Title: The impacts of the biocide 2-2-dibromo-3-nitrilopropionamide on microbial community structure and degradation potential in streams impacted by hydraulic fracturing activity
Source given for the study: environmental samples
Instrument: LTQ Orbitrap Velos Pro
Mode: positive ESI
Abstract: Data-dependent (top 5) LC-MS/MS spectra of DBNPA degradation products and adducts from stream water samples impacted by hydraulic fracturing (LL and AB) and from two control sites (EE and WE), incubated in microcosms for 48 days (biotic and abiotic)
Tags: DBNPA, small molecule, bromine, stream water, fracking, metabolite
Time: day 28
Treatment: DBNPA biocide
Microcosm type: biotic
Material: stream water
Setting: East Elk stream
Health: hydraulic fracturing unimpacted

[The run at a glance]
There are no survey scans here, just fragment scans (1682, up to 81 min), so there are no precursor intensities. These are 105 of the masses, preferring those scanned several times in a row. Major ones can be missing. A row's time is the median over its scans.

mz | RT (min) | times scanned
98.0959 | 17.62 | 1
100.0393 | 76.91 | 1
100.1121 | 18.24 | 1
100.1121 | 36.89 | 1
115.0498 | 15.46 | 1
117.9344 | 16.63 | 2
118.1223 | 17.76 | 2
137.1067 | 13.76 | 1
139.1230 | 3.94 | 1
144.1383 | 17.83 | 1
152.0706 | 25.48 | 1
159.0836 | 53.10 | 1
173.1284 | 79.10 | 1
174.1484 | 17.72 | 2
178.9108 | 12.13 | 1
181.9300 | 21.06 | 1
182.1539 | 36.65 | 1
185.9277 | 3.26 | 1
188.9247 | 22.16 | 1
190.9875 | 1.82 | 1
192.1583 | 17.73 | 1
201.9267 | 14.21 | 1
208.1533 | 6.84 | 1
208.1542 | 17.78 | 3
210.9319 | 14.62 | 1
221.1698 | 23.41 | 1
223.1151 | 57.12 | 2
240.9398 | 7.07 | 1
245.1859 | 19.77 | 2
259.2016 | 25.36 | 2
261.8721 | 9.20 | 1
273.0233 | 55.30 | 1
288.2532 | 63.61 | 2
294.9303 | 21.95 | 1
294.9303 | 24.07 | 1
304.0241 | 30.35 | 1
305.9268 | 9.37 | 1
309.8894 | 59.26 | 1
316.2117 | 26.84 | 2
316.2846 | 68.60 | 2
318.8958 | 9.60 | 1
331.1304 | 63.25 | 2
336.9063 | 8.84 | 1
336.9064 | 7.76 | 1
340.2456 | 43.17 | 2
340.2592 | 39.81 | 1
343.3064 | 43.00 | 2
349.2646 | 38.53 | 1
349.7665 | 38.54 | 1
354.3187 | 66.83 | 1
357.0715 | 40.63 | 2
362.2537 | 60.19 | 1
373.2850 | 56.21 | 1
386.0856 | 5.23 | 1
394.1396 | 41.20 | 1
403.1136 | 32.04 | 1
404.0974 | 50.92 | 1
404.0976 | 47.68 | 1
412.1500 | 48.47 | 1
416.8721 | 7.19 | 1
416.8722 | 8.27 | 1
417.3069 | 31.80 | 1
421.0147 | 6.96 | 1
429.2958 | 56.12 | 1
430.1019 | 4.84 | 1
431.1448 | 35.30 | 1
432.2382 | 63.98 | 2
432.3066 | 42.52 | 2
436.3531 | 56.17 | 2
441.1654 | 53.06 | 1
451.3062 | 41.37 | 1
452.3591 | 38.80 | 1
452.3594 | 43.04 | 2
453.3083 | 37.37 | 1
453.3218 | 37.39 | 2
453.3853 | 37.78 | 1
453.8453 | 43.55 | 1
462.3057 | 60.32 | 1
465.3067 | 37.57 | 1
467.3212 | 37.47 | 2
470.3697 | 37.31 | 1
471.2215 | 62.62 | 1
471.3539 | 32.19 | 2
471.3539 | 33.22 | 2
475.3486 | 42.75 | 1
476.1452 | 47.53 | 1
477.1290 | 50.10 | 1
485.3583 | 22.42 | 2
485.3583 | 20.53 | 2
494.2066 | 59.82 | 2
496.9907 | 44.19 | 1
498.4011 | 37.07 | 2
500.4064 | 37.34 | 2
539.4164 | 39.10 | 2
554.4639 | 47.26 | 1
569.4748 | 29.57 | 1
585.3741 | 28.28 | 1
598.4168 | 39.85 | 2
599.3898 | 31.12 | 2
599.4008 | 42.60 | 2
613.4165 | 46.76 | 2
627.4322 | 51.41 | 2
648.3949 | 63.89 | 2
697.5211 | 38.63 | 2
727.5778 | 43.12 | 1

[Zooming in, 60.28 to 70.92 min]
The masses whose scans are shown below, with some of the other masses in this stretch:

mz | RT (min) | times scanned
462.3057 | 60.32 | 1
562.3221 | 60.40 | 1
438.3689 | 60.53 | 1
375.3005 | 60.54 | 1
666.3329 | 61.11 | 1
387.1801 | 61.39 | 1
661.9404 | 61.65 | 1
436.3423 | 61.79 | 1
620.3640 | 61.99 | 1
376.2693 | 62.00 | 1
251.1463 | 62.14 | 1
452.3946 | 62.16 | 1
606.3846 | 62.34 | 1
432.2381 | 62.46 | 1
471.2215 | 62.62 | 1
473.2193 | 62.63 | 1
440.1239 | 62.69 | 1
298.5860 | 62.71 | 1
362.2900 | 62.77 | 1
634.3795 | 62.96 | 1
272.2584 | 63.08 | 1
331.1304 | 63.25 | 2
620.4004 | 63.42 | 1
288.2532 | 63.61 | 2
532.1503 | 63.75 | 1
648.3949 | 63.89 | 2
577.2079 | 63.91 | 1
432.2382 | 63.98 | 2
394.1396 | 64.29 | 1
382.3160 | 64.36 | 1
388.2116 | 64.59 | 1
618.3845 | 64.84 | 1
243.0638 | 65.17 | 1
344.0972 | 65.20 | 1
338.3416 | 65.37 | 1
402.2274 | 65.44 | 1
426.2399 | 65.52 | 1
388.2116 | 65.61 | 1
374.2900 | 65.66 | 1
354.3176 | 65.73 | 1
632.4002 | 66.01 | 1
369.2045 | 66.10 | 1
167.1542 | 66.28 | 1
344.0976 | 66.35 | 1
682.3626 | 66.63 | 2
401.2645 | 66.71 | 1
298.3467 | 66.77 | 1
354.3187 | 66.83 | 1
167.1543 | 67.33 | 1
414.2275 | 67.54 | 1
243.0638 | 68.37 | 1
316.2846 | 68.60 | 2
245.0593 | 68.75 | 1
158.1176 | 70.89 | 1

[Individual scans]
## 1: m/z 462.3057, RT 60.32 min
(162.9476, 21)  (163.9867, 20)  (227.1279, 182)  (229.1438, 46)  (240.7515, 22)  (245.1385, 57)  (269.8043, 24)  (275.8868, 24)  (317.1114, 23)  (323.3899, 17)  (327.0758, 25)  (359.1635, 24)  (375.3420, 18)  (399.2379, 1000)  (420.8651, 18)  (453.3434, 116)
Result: Ranked ion formulas (unconfirmed): C23H44NO8+ 0.29.

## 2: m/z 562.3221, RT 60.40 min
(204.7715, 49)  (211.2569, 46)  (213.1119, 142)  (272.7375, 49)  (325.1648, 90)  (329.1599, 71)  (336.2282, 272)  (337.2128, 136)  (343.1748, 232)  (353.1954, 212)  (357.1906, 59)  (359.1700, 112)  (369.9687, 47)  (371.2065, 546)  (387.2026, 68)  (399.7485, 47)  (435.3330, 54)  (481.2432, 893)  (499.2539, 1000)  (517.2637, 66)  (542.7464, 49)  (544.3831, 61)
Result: Ranked ion formulas (unconfirmed): C27H48NO11+ 0.31.

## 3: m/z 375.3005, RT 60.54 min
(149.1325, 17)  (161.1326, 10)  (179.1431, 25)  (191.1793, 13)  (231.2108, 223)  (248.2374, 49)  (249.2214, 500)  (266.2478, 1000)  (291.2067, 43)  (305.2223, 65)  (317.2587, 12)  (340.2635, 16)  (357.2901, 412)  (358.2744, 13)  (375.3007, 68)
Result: Composition C23H39N2O2+; not identified further. Estimated probability 0.99.
Annotated peaks:
  m/z 231.2108 C17H27+
  m/z 248.2374 C17H30N+
  m/z 249.2214 C17H29O+
  m/z 266.2478 C17H32NO+
  m/z 291.2067 C17H27N2O2+ (C6H12 lost)
  m/z 305.2223 C18H29N2O2+ (C5H10 lost)
  m/z 357.2901 C23H37N2O+ (H2O lost)
  m/z 375.3007 C23H39N2O2+ (precursor)

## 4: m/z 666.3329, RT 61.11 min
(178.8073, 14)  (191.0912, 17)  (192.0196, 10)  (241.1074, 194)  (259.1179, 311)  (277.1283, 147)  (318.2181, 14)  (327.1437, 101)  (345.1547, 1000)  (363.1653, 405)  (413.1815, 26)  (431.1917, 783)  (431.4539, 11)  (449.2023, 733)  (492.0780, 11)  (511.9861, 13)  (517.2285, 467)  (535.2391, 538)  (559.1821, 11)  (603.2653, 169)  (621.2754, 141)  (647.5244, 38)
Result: C30H52NO15+; most likely C30H48O15 as [M+NH4]+. No structure assigned. Estimated probability 0.91. Likely class: Carboxylic acids and derivatives.
Annotated peaks:
  m/z 241.1074 C12H17O5+
  m/z 259.1179 C12H19O6+
  m/z 277.1283 C12H21O7+
  m/z 327.1437 C16H23O7+
  m/z 345.1547 C16H25O8+
  m/z 363.1653 C16H27O9+
  m/z 431.1917 C20H31O10+
  m/z 449.2023 C20H33O11+
  m/z 517.2285 C24H37O12+
  m/z 535.2391 C24H39O13+
  m/z 603.2653 C28H43O14+
  m/z 621.2754 C28H45O15+ (C2H7N lost)
Structure candidates for C30H48O15 [M+NH4]+, most likely first:
  CCOC(=O)CC(C)OC(=O)CC(C)OC(=O)CC(C)OC(=O)CC(C)OC(=O)CC(C)OC(=O)CC(C)OC(=O)CC(C)O (in silico), p=0.17
  none of these, p=0.83

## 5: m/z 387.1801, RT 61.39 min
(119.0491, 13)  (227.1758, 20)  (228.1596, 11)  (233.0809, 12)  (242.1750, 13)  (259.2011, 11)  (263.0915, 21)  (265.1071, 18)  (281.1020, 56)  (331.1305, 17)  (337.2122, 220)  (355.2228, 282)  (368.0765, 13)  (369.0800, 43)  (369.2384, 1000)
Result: Tentative composition C22H27O6+. This spectrum alone may not be enough to confirm it. Much of the strong signal is not assigned to this ion.

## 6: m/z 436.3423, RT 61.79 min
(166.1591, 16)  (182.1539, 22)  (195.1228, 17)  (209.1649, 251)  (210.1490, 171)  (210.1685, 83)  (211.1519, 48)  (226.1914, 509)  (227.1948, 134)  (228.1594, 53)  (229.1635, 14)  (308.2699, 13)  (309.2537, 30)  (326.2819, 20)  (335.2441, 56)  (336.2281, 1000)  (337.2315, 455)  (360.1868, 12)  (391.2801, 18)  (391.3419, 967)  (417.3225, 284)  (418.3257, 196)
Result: Ranked ion formulas (unconfirmed): C26H46NO4+ 0.58. The first would be C26H45NO4 as [M+H]+. Assuming C26H46NO4+: assigned ions: 228.1594 C12H22NO3+, 210.1490 C12H20NO2+.

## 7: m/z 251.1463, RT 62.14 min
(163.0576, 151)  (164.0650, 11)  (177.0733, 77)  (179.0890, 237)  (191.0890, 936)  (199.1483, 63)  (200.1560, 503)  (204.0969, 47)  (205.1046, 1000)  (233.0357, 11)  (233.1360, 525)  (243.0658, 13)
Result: Tentative composition C15H23OS+. Estimated probability 0.87.
Annotated peaks:
  m/z 163.0576 C10H11S+ (C5H12O lost)
  m/z 177.0733 C11H13S+ (C4H10O lost)
  m/z 179.0890 C11H15S+ (C4H8O lost)
  m/z 191.0890 C12H15S+ (C3H8O lost)
  m/z 199.1483 C15H19+
  m/z 200.1560 C15H20+•
  m/z 205.1046 C13H17S+ (C2H6O lost)
  m/z 233.1360 C15H21S+ (H2O lost)

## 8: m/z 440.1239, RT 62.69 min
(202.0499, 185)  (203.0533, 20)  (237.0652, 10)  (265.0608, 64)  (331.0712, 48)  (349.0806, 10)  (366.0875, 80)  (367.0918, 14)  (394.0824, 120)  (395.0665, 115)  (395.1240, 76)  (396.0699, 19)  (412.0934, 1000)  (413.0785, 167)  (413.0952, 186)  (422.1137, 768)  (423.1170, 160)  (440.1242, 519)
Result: C25H18N3O5+; most likely C25H17N3O5 as [M+H]+. No structure assigned. Estimated probability 0.91.
Annotated peaks:
  m/z 202.0499 C11H8NO3+
  m/z 265.0608 C15H9N2O3+
  m/z 331.0712 C19H11N2O4+
  m/z 366.0875 C22H12N3O3+ (C3H6O2 lost)
  m/z 394.0824 C23H12N3O4+ (C2H6O lost)
  m/z 412.0934 C23H14N3O5+ (C2H4 lost)
  m/z 422.1137 C25H16N3O4+ (H2O lost)
  m/z 440.1242 C25H18N3O5+ (precursor)

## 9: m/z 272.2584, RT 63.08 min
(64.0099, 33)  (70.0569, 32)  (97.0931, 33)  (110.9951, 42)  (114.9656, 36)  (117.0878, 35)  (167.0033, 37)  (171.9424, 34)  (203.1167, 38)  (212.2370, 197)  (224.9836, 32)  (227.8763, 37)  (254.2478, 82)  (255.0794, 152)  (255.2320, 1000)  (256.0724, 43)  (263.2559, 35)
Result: Composition C16H34NO2+; not identified further. Estimated probability 0.97.
Annotated peaks:
  m/z 212.2370 C14H30N+ (C2H4O2 lost)
  m/z 254.2478 C16H32NO+ (H2O lost)
  m/z 255.2320 C16H31O2+ (NH3 lost)
Structure candidates for C16H33NO2 [M+H]+, most likely first:
  Myristoyl Ethanolamide, CCCCCCCCCCCCCC(=O)NCCO, p=0.17
  none of these, p=0.83

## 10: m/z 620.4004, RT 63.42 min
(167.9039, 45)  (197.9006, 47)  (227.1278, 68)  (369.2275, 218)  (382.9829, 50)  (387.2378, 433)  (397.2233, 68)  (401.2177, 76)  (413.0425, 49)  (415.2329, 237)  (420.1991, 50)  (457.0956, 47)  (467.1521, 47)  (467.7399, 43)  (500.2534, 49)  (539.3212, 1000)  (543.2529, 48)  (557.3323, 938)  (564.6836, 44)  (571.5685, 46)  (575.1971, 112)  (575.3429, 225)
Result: Neutral losses: C2H7N to 575.3429. Ranked ion formulas (unconfirmed): C31H58NO11+ 0.17.

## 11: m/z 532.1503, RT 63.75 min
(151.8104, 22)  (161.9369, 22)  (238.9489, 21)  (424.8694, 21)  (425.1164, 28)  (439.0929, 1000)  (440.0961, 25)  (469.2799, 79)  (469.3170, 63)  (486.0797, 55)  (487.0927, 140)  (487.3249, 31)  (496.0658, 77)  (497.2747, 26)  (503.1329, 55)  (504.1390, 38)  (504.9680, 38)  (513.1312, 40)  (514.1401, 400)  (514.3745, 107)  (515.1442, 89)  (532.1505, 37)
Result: Neutral losses: H2O to 514.1401, C2H7N to 487.0927. Ranked ion formulas (unconfirmed): C29H21F3N3O4+ 0.25.

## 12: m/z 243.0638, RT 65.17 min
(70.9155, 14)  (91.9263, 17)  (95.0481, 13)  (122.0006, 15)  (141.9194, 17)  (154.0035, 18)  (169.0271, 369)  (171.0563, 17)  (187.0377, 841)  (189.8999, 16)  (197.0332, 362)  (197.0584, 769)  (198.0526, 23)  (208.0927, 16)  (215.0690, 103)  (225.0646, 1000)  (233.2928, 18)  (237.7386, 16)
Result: Neutral losses: CO to 215.0690, CH2O2 to 197.0584.

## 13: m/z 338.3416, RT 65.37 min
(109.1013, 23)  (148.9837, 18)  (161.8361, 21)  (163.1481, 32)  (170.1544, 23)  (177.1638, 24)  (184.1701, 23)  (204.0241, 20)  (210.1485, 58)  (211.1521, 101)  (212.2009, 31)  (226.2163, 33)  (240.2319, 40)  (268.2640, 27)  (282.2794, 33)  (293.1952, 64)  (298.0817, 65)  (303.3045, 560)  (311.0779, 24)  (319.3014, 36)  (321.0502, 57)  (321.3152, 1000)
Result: Composition C22H44NO+; not identified further. Estimated probability 0.99.
Annotated peaks:
  m/z 240.2319 C15H30NO+ (C7H14 lost)
  m/z 303.3045 C22H39+ (H2O + NH3 lost)
  m/z 321.3152 C22H41O+ (NH3 lost)

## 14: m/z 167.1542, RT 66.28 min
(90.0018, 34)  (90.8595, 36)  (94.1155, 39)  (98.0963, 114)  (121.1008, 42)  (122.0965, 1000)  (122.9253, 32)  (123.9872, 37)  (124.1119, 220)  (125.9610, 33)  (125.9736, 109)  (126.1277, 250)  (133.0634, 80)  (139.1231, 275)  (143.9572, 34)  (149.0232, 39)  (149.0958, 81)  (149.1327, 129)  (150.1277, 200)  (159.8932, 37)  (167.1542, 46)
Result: Composition C10H19N2+; not identified further. Estimated probability 1.00.
Annotated peaks:
  m/z 98.0963 C6H12N+ (C4H7N lost)
  m/z 121.1008 C9H13+ (CH6N2 lost)
  m/z 122.0965 C8H12N+ (C2H7N lost)
  m/z 124.1119 C8H14N+ (C2H5N lost)
  m/z 126.1277 C8H16N+ (C2H3N lost)
  m/z 139.1231 C8H15N2+ (C2H4 lost)
  m/z 150.1277 C10H16N+ (NH3 lost)
  m/z 167.1542 C10H19N2+ (precursor)

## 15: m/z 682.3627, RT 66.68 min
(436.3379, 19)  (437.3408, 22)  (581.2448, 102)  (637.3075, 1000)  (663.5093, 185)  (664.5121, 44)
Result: Neutral losses: C2H7N to 637.3075. Ranked ion formulas (unconfirmed): C31H56NO15+ 0.13.

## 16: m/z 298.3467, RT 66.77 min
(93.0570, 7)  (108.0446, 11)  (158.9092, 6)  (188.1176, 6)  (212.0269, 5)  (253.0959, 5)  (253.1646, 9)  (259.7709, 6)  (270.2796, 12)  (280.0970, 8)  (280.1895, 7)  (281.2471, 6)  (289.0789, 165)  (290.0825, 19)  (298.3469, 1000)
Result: Tentative composition C20H44N+.

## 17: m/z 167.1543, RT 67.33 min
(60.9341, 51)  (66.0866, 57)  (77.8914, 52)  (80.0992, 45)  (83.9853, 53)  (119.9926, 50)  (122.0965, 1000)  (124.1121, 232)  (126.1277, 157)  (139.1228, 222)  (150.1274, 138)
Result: Composition C10H19N2+; not identified further. Estimated probability 1.00.
Annotated peaks:
  m/z 122.0965 C8H12N+ (C2H7N lost)
  m/z 124.1121 C8H14N+ (C2H5N lost)
  m/z 126.1277 C8H16N+ (C2H3N lost)
  m/z 139.1228 C8H15N2+ (C2H4 lost)
  m/z 150.1274 C10H16N+ (NH3 lost)

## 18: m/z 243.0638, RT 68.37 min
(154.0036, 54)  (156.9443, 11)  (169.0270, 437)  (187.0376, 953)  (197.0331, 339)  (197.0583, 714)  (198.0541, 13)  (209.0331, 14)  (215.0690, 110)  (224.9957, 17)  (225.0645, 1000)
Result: Neutral losses: CO to 215.0690, CH2O2 to 197.0583.

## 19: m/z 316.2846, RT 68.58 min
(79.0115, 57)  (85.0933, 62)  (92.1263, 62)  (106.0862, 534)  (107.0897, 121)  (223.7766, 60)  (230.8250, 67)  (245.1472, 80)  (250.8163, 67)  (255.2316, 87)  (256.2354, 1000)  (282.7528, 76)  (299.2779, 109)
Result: Tentative composition C18H38NO3+. Much of the strong signal is not assigned to this ion.

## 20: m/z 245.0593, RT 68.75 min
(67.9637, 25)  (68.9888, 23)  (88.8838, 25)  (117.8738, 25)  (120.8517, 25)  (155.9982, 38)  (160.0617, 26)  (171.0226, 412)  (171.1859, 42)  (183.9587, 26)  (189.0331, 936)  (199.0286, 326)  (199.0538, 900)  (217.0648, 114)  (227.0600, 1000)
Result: Neutral losses: CO to 217.0648, CH2O2 to 199.0538.

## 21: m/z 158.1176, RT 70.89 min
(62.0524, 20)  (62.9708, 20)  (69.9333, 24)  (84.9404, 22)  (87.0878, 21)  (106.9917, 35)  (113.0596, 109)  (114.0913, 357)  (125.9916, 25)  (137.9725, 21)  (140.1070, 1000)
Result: C8H16NO2+; most likely C8H15NO2 as [M+H]+. No structure assigned. Estimated probability 0.89.
Annotated peaks:
  m/z 113.0596 C6H9O2+ (C2H7N lost)
  m/z 114.0913 C6H12NO+ (C2H4O lost)
  m/z 140.1070 C8H14NO+ (H2O lost)

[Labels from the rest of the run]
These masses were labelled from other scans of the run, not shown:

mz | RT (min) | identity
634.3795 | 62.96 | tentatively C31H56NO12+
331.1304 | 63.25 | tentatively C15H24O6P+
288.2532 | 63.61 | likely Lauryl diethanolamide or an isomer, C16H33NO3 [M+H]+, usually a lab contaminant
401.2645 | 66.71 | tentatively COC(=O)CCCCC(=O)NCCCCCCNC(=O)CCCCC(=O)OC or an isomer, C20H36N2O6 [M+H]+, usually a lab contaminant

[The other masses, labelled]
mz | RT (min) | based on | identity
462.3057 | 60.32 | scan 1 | not assigned
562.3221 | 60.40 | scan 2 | not assigned
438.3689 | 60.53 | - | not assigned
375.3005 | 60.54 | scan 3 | C23H39N2O2+
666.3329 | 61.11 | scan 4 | probably C30H48O15 [M+NH4]+
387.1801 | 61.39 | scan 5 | tentatively C22H27O6+ (the spectrum may be mixed)
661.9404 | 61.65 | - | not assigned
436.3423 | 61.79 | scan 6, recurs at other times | not assigned (perhaps background, or a peak's tail)
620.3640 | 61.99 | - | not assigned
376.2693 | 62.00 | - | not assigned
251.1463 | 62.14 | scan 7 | tentatively C15H23OS+
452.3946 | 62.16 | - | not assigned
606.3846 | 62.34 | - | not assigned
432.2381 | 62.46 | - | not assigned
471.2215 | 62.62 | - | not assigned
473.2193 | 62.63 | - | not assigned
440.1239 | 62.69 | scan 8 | probably C25H17N3O5 [M+H]+
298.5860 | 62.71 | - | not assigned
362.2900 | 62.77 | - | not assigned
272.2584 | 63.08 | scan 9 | C16H34NO2+
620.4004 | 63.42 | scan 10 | not assigned
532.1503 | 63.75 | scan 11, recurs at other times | not assigned (perhaps background, or a peak's tail)
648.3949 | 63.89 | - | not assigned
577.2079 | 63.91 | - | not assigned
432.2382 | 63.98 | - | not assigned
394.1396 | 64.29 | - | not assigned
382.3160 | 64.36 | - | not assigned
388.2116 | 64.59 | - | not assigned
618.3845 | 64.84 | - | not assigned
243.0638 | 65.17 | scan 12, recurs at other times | not assigned (perhaps background, or a peak's tail)
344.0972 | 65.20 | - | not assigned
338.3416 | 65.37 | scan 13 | C22H44NO+
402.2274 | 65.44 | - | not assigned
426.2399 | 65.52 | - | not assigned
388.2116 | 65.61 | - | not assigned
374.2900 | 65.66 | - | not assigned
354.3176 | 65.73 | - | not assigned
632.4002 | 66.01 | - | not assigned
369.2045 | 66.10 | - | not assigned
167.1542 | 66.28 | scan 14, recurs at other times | C10H19N2+ (perhaps background, or a peak's tail)
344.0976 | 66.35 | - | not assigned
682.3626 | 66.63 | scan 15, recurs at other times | not assigned (perhaps background, or a peak's tail)
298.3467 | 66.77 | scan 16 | tentatively C20H44N+
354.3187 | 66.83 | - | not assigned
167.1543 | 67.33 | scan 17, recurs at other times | C10H19N2+ (perhaps background, or a peak's tail)
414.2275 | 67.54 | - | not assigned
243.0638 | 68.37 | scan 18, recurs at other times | not assigned (perhaps background, or a peak's tail)
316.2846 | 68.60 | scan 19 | tentatively C18H38NO3+ (the spectrum may be mixed)
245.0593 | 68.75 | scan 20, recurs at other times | not assigned (perhaps background, or a peak's tail)
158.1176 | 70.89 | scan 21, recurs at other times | probably C8H15NO2 [M+H]+ (perhaps background, or a peak's tail)